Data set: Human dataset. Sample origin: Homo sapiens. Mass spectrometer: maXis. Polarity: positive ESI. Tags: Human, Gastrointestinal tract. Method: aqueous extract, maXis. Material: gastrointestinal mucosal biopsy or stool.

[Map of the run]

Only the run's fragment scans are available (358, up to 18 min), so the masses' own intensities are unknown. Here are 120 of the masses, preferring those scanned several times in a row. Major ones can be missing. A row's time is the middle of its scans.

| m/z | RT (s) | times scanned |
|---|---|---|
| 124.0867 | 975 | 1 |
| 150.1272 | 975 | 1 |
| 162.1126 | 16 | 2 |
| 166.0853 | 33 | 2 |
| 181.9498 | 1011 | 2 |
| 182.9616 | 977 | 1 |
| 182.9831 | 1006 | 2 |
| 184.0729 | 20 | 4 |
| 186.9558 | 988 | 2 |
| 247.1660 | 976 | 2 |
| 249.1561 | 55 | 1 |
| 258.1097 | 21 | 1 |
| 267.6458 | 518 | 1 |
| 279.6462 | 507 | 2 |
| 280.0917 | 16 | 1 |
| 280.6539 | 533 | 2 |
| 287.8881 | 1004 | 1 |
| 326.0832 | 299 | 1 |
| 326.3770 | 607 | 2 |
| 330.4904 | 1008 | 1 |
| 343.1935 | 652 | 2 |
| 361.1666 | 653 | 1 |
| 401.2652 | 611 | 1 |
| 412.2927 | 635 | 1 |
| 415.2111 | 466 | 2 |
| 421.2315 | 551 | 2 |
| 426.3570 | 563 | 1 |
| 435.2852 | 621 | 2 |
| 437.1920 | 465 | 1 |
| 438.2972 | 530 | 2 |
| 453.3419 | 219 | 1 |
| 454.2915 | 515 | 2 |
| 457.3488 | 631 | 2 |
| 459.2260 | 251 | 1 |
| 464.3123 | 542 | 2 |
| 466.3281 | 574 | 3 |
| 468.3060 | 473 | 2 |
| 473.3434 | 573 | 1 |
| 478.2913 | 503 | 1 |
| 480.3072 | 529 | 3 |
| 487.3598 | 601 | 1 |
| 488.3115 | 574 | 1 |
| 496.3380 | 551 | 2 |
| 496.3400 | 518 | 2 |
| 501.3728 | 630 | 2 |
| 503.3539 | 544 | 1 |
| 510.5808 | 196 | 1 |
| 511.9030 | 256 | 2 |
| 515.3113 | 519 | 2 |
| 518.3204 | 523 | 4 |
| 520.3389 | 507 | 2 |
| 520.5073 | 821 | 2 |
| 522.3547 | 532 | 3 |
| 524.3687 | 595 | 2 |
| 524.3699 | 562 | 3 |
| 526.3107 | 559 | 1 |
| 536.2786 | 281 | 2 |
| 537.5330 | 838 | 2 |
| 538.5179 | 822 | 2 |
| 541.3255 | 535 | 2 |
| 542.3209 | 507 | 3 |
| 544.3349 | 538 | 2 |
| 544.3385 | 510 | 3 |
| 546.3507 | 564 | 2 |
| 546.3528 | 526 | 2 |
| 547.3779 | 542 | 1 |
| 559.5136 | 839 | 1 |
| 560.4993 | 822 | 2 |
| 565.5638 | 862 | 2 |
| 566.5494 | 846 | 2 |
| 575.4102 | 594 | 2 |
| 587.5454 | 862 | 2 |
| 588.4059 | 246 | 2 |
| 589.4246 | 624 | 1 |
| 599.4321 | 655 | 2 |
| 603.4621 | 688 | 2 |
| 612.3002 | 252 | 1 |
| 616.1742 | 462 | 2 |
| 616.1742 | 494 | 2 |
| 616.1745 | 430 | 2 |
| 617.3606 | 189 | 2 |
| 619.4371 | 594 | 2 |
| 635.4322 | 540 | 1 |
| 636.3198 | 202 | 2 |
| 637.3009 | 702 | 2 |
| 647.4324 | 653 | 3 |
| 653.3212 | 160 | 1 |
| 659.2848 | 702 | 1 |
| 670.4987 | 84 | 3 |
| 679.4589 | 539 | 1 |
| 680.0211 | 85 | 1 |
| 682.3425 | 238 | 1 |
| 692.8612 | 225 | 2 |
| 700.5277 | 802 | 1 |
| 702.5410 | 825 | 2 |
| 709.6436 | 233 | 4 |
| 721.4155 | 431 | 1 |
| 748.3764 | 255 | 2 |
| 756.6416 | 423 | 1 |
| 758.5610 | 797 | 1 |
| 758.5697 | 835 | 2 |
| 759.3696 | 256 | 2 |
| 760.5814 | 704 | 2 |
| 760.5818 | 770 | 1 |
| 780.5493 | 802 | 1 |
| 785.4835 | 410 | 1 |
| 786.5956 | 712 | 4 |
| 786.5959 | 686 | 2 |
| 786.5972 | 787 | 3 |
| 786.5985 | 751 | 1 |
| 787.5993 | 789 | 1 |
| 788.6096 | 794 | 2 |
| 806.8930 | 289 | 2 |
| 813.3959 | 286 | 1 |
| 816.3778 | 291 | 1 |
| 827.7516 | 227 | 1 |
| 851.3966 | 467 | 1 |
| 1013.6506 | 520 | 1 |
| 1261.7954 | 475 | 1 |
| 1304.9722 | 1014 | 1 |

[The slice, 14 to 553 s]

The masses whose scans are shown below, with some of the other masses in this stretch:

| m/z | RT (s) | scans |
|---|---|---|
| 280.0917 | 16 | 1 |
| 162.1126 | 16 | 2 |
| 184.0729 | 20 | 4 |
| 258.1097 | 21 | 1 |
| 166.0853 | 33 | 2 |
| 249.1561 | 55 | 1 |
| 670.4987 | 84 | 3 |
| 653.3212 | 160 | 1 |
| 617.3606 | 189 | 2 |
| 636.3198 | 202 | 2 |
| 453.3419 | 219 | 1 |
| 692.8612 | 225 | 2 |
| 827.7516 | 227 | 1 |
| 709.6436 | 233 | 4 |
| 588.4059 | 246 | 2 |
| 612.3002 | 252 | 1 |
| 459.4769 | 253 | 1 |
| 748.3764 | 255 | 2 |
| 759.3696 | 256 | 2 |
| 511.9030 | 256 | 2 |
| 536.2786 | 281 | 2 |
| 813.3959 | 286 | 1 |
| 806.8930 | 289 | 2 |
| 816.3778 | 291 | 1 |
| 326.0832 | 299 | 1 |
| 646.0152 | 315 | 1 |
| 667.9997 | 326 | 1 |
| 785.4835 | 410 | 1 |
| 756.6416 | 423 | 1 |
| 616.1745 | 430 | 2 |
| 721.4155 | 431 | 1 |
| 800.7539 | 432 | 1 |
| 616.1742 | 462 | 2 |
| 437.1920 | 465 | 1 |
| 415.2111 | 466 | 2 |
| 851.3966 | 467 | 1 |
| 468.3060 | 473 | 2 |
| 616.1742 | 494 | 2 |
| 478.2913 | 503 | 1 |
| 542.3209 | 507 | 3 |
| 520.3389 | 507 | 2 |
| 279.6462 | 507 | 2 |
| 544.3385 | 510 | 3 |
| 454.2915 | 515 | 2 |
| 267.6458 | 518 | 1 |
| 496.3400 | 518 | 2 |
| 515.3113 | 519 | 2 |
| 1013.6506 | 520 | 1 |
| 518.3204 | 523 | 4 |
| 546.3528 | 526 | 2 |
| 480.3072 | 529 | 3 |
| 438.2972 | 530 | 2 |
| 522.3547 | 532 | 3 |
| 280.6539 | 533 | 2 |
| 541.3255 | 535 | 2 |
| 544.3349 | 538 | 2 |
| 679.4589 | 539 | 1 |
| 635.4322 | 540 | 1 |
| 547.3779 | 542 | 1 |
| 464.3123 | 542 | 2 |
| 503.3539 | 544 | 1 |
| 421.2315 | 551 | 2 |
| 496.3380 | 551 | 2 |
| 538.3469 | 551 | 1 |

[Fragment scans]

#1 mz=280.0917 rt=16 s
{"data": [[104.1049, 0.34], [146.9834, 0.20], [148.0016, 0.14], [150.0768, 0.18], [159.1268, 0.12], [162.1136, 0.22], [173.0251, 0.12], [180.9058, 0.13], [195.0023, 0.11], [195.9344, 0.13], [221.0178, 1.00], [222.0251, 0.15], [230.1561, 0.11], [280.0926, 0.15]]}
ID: The ion is C8H20NNaO6P+. This scan alone may not settle the call.

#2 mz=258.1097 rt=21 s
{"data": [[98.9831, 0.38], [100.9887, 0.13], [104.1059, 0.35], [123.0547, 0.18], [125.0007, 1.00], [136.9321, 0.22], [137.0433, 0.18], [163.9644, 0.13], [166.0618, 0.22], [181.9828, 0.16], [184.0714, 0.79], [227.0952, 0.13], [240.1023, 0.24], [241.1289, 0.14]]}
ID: The ion is C8H21NO6P+.

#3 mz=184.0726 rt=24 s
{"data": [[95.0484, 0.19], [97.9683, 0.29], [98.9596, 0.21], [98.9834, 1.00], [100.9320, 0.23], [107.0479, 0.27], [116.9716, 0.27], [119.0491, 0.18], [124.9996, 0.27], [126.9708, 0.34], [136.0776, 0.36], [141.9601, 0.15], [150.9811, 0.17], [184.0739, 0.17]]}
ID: Best ion formula, uncertain: C5H15NO4P+. May be an in-source fragment. Much of the strong signal is not assigned to this ion.

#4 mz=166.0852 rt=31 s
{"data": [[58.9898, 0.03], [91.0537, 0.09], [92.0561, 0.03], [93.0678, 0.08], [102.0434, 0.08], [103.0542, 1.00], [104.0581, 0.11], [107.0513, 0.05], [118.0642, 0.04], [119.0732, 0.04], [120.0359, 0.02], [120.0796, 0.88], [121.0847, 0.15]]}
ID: Ion C9H12NO2+, likely [M+H]+ of C9H11NO2; structure open. This scan alone may not settle the call. Confidence 0.78.
Annotated peaks: 91.0537 C7H7+ (C2H5NO2 lost); 103.0542 C8H7+ (CH5NO2 lost); 118.0642 C8H8N+ (CH4O2 lost); 120.0796 C8H10N+ (CH2O2 lost)

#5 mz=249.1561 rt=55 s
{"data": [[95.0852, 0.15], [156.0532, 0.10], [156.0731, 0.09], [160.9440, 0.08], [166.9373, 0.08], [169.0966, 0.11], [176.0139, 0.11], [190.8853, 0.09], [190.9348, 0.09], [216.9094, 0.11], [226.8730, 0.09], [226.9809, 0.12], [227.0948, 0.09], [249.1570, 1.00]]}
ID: Best ion formula, uncertain: C12H22N2NaO2+. This scan alone may not settle the call.

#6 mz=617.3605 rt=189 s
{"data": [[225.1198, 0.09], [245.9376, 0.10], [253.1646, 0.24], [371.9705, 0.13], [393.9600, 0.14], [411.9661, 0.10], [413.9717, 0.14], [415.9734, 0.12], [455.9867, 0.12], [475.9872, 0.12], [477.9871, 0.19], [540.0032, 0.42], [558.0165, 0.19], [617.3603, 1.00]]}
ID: Best ion formula, uncertain: C26H49N8O9+. This scan alone may not settle the call. Much of the strong signal is not assigned to this ion.

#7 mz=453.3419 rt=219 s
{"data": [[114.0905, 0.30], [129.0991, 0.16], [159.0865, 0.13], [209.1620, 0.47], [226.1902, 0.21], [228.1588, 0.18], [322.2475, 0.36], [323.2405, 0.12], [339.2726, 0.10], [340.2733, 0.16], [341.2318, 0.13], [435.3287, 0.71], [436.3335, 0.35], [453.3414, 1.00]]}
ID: The ion is C24H45N4O4+. This scan alone may not settle the call. Confidence 0.93.
Annotated peaks: 114.0905 C6H12NO+; 159.0865 C5H11N4O2+; 209.1620 C7H21N4O3+; 226.1902 C12H24N3O+; 228.1588 C12H22NO3+; 322.2475 C18H32N3O2+; 323.2405 C17H31N4O2+; 339.2726 C18H35N4O2+; 340.2733 C22H34N3+; 435.3287 C24H43N4O3+ (H2O lost); 453.3414 C24H45N4O4+ (precursor)

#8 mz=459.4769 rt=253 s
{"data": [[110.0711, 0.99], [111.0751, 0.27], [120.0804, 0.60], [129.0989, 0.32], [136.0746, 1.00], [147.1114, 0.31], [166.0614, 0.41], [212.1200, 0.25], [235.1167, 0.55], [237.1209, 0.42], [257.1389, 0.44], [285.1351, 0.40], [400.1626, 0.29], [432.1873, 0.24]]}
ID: Small ions: 147.1114 C6H15N2O2+, 120.0804 C8H10N+. Possible markers: 120.0804 (phenylalanine immonium). No formula scored well. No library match.

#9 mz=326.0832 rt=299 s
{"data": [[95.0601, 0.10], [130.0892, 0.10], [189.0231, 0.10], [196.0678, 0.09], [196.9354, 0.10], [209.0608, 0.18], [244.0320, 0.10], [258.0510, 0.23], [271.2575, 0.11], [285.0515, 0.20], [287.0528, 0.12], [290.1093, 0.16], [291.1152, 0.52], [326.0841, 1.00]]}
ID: [M+H]+ of C18H13ClFN3; best candidate, uncertain: Midazolam, Cc1ncc2n1-c1ccc(Cl)cc1C(c1ccccc1F)=NC2.

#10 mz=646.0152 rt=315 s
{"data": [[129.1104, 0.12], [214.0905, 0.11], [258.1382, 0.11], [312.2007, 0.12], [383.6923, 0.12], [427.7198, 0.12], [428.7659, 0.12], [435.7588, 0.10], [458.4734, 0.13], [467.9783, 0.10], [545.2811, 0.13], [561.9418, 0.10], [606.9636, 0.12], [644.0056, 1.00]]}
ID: No formula scored well. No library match.

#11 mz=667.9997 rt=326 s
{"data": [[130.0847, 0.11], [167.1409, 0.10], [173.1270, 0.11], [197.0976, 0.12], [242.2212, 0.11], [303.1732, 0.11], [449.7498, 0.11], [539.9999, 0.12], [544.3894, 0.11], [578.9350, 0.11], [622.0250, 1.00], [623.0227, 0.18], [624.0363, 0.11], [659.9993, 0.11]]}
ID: No formula scored well. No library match.

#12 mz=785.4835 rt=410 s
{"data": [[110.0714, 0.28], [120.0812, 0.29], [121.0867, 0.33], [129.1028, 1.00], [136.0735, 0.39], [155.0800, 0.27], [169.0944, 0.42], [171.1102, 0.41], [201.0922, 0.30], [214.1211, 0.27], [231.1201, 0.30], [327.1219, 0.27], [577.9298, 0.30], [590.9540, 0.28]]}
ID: Small ions: 129.1028 C6H13N2O+, 120.0812 C8H10N+. Possible markers: 120.0812 (phenylalanine immonium). No formula scored well. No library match.

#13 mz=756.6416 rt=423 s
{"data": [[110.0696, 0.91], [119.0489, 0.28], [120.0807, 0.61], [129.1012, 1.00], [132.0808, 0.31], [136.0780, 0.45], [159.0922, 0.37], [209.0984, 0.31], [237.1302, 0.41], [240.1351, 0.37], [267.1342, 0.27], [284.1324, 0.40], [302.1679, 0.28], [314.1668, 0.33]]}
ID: Small ions: 132.0808 C9H10N+, 120.0807 C8H10N+. Possible markers: 120.0807 (phenylalanine immonium). No formula scored well. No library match.

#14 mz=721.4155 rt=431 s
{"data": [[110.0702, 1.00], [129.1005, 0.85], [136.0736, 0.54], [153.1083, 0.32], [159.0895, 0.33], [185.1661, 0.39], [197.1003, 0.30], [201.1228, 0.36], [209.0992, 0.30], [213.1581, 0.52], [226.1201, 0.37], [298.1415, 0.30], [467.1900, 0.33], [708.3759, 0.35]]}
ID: No formula scored well. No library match.

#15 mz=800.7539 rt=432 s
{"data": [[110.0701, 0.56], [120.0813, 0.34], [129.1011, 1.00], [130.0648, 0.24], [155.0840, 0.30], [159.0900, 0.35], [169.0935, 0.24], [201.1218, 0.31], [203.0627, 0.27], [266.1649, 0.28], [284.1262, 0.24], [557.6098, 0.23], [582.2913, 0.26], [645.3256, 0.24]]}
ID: Small ions: 130.0648 C9H8N+, 120.0813 C8H10N+. Possible markers: 130.0648 (indole methylene), 120.0813 (phenylalanine immonium). No formula scored well. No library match.

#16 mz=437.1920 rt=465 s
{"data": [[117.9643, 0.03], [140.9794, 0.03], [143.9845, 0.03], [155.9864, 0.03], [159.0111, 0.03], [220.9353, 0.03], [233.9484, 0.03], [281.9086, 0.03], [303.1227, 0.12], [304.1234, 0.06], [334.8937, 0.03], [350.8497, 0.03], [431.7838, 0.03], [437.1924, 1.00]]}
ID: Best ion formula, uncertain: C24H30NaO6+.

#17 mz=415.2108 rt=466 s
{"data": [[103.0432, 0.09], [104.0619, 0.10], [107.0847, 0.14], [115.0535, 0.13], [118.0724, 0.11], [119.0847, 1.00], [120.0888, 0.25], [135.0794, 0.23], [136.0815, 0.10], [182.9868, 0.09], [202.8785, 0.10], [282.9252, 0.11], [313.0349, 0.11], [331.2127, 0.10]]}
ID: The ion is C24H31O6+. This scan alone may not settle the call. Confidence 0.91.
Annotated peaks: 107.0847 C8H11+; 115.0535 C9H7+; 119.0847 C9H11+; 135.0794 C9H11O+

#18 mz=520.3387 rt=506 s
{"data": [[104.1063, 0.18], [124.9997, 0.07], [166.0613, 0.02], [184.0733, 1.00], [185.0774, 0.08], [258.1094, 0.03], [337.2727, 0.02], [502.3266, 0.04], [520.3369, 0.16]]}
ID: Level 3: LPC 18:2 | C26H50NO7P | [M+H]+.
Annotated peaks: 104.1063 C5H14NO+; 124.9997 C2H6O4P+; 184.0733 C5H15NO4P+; 502.3266 C26H49NO6P+ (H2O lost); 520.3369 C26H51NO7P+ (precursor)

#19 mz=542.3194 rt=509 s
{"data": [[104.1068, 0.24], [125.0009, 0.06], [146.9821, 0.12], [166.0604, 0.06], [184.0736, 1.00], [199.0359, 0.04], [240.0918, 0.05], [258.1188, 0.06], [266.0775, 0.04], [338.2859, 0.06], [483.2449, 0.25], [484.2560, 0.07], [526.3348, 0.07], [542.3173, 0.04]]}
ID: Appears at about the same time as scan 18, and the two masses fit one molecule, C26H50NO7P, as [M+H]+ there and [M+Na]+ here. So this ion is probably C26H50NNaO7P+.
Annotated peaks: 104.1068 C5H14NO+; 146.9821 C2H5NaO4P+; 338.2859 C24H36N+; 483.2449 C23H41NaO7P+ (C3H9N lost); 542.3173 C26H50NNaO7P+ (precursor)

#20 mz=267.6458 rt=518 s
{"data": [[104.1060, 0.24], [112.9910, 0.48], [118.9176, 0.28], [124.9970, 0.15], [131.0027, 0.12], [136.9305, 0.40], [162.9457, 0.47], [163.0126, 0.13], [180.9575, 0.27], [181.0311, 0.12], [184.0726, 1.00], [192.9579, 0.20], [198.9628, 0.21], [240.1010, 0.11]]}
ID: Reads as inorganic or metal-containing ion. This scan alone may not settle the call. Confidence 0.78.

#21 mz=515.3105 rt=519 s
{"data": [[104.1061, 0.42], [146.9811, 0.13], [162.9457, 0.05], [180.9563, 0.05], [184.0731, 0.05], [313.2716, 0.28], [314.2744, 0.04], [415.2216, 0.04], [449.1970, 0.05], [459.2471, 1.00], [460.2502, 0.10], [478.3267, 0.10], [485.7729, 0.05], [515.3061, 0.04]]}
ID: Precursor loses C4H8 to 459.2471. Small ions: 104.1061 C5H14NO+. Possible markers: 104.1061 (choline). No formula scored well. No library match.

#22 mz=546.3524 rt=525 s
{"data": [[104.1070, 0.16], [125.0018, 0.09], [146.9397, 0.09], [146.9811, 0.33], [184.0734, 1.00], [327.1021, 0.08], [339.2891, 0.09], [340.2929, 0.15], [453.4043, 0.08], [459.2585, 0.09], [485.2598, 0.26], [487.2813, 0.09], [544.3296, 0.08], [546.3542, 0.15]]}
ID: Ion C28H53NO7P+, likely [M+H]+ of C28H52NO7P; structure open. Confidence 0.71. Class: Glycerophospholipids.
Annotated peaks: 104.1070 C5H14NO+; 184.0734 C5H15NO4P+; 339.2891 C21H39O3+; 487.2813 C25H44O7P+ (C3H9N lost); 546.3542 C28H53NO7P+ (precursor)

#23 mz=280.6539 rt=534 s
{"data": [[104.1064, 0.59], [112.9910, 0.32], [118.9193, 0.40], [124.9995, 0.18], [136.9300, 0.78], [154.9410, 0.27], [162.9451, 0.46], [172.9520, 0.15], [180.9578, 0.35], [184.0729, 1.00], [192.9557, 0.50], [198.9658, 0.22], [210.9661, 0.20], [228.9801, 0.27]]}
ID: Reads as inorganic or metal-containing ion. Confidence 0.80.

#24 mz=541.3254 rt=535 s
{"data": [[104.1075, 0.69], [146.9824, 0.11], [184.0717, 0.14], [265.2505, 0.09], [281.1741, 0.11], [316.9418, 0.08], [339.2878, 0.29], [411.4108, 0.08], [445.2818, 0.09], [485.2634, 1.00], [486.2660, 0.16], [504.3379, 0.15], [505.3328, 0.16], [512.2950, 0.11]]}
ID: Precursor loses C4H8 to 485.2634. Small ions: 104.1075 C5H14NO+. Possible markers: 104.1075 (choline). No formula scored well. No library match.

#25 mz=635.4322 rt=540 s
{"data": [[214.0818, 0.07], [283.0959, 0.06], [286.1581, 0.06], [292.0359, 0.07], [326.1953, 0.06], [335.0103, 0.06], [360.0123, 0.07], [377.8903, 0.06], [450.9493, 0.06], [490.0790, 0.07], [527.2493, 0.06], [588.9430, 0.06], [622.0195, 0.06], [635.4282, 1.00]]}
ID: Best ion formula, uncertain: C31H64NaO11+. This ion alone may not settle the call.

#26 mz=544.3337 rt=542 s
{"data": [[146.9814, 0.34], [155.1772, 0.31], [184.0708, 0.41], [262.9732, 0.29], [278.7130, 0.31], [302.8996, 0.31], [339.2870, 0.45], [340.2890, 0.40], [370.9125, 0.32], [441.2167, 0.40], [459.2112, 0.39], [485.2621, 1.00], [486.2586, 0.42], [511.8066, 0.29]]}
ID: Best ion formula, uncertain: C26H52NNaO7P+. This scan alone may not settle the call. Much of the strong signal is not assigned to this ion.

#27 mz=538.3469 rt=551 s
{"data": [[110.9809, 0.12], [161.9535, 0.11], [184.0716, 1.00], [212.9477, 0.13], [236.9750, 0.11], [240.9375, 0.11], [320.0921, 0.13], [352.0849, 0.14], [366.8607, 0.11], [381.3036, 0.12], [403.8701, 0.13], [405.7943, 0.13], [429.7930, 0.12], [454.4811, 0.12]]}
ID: Best ion formula, uncertain: C26H53NO8P+. Much of the strong signal is not assigned to this ion.

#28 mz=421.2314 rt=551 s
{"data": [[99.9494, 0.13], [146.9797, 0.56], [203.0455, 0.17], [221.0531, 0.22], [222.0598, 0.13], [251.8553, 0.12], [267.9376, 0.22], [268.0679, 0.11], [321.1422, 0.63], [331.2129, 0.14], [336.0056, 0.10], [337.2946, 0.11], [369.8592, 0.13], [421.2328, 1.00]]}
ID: [M+Na]+ of C18H39O7P; best candidate, uncertain: Tri(butoxyethyl)phosphate, CCCCOCCOP(=O)(OCCOCCCC)OCCOCCCC.

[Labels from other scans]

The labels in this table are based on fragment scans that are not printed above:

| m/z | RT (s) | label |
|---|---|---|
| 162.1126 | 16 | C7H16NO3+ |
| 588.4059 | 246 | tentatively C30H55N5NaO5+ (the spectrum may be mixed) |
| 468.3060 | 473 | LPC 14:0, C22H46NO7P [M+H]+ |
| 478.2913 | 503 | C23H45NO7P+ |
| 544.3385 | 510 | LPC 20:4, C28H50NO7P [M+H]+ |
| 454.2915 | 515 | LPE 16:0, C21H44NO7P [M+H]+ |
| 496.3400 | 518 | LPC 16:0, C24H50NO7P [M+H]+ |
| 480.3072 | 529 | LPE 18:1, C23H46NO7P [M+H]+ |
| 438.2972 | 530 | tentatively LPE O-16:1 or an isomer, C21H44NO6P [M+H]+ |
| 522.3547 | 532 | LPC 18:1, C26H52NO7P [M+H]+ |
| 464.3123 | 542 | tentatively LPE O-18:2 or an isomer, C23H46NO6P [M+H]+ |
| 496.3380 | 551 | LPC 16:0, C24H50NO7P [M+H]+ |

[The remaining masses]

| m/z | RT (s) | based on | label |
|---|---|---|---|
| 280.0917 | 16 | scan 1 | probably C8H20NNaO6P+ |
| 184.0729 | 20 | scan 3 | tentatively C5H15NO4P+ (the spectrum may be mixed) |
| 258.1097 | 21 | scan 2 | probably C8H21NO6P+ |
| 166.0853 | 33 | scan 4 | probably C9H11NO2 [M+H]+ |
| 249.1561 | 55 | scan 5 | tentatively C12H22N2NaO2+ |
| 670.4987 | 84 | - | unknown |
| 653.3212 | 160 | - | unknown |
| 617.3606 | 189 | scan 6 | tentatively C26H49N8O9+ (the spectrum may be mixed) |
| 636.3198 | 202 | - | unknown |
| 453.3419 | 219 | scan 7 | probably C24H45N4O4+ |
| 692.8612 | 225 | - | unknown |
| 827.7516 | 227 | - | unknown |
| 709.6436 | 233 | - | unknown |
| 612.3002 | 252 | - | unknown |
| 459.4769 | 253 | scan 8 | unknown |
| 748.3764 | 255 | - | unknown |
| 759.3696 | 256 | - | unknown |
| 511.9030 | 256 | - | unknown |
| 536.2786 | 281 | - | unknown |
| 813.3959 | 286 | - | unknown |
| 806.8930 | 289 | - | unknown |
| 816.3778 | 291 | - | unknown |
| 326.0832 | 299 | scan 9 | tentatively Midazolam, C18H13ClFN3 [M+H]+ |
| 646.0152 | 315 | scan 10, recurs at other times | unknown (perhaps background, or a peak's tail) |
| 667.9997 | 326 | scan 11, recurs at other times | unknown (perhaps background, or a peak's tail) |
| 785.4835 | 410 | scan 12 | unknown |
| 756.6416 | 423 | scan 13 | unknown |
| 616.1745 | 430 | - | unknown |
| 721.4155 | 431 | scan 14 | unknown |
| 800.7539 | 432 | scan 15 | unknown |
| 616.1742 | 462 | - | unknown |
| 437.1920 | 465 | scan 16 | tentatively C24H30NaO6+ |
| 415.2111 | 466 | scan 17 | probably C24H31O6+ |
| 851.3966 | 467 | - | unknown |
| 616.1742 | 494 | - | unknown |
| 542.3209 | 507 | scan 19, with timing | probably [M+Na]+ of the molecule that gives 520.3389 (LPC 18:2) |
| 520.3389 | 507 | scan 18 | LPC 18:2, C26H50NO7P [M+H]+ |
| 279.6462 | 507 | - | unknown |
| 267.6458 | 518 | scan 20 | probably an inorganic or metal-containing ion |
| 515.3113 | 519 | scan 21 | unknown |
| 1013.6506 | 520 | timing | probably [2M+Na]+ of the molecule that gives 496.3400 (LPC 16:0) |
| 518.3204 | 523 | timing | probably [M+Na]+ of the molecule that gives 496.3400 (LPC 16:0) |
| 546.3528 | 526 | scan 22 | probably C28H52NO7P [M+H]+ |
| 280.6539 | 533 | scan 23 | probably an inorganic or metal-containing ion |
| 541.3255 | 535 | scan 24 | unknown |
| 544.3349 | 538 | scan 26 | tentatively C26H52NNaO7P+ (the spectrum may be mixed) |
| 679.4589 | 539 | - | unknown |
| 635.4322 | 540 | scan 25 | tentatively C31H64NaO11+ |
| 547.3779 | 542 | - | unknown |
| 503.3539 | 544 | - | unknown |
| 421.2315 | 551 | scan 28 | tentatively Tri(butoxyethyl)phosphate, C18H39O7P [M+Na]+, usually a lab contaminant |
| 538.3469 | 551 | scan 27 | tentatively C26H53NO8P+ (the spectrum may be mixed) |

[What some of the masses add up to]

- At 507 s, 2 masses probably come from one molecule, LPC 18:2 (C26H50NO7P): 520.3389 [M+H]+ and 542.3209 [M+Na]+.
- At 518 s, 3 masses probably come from one molecule, LPC 16:0 (C24H50NO7P): 496.3400 [M+H]+, 518.3204 [M+Na]+ and 1013.6506 [2M+Na]+.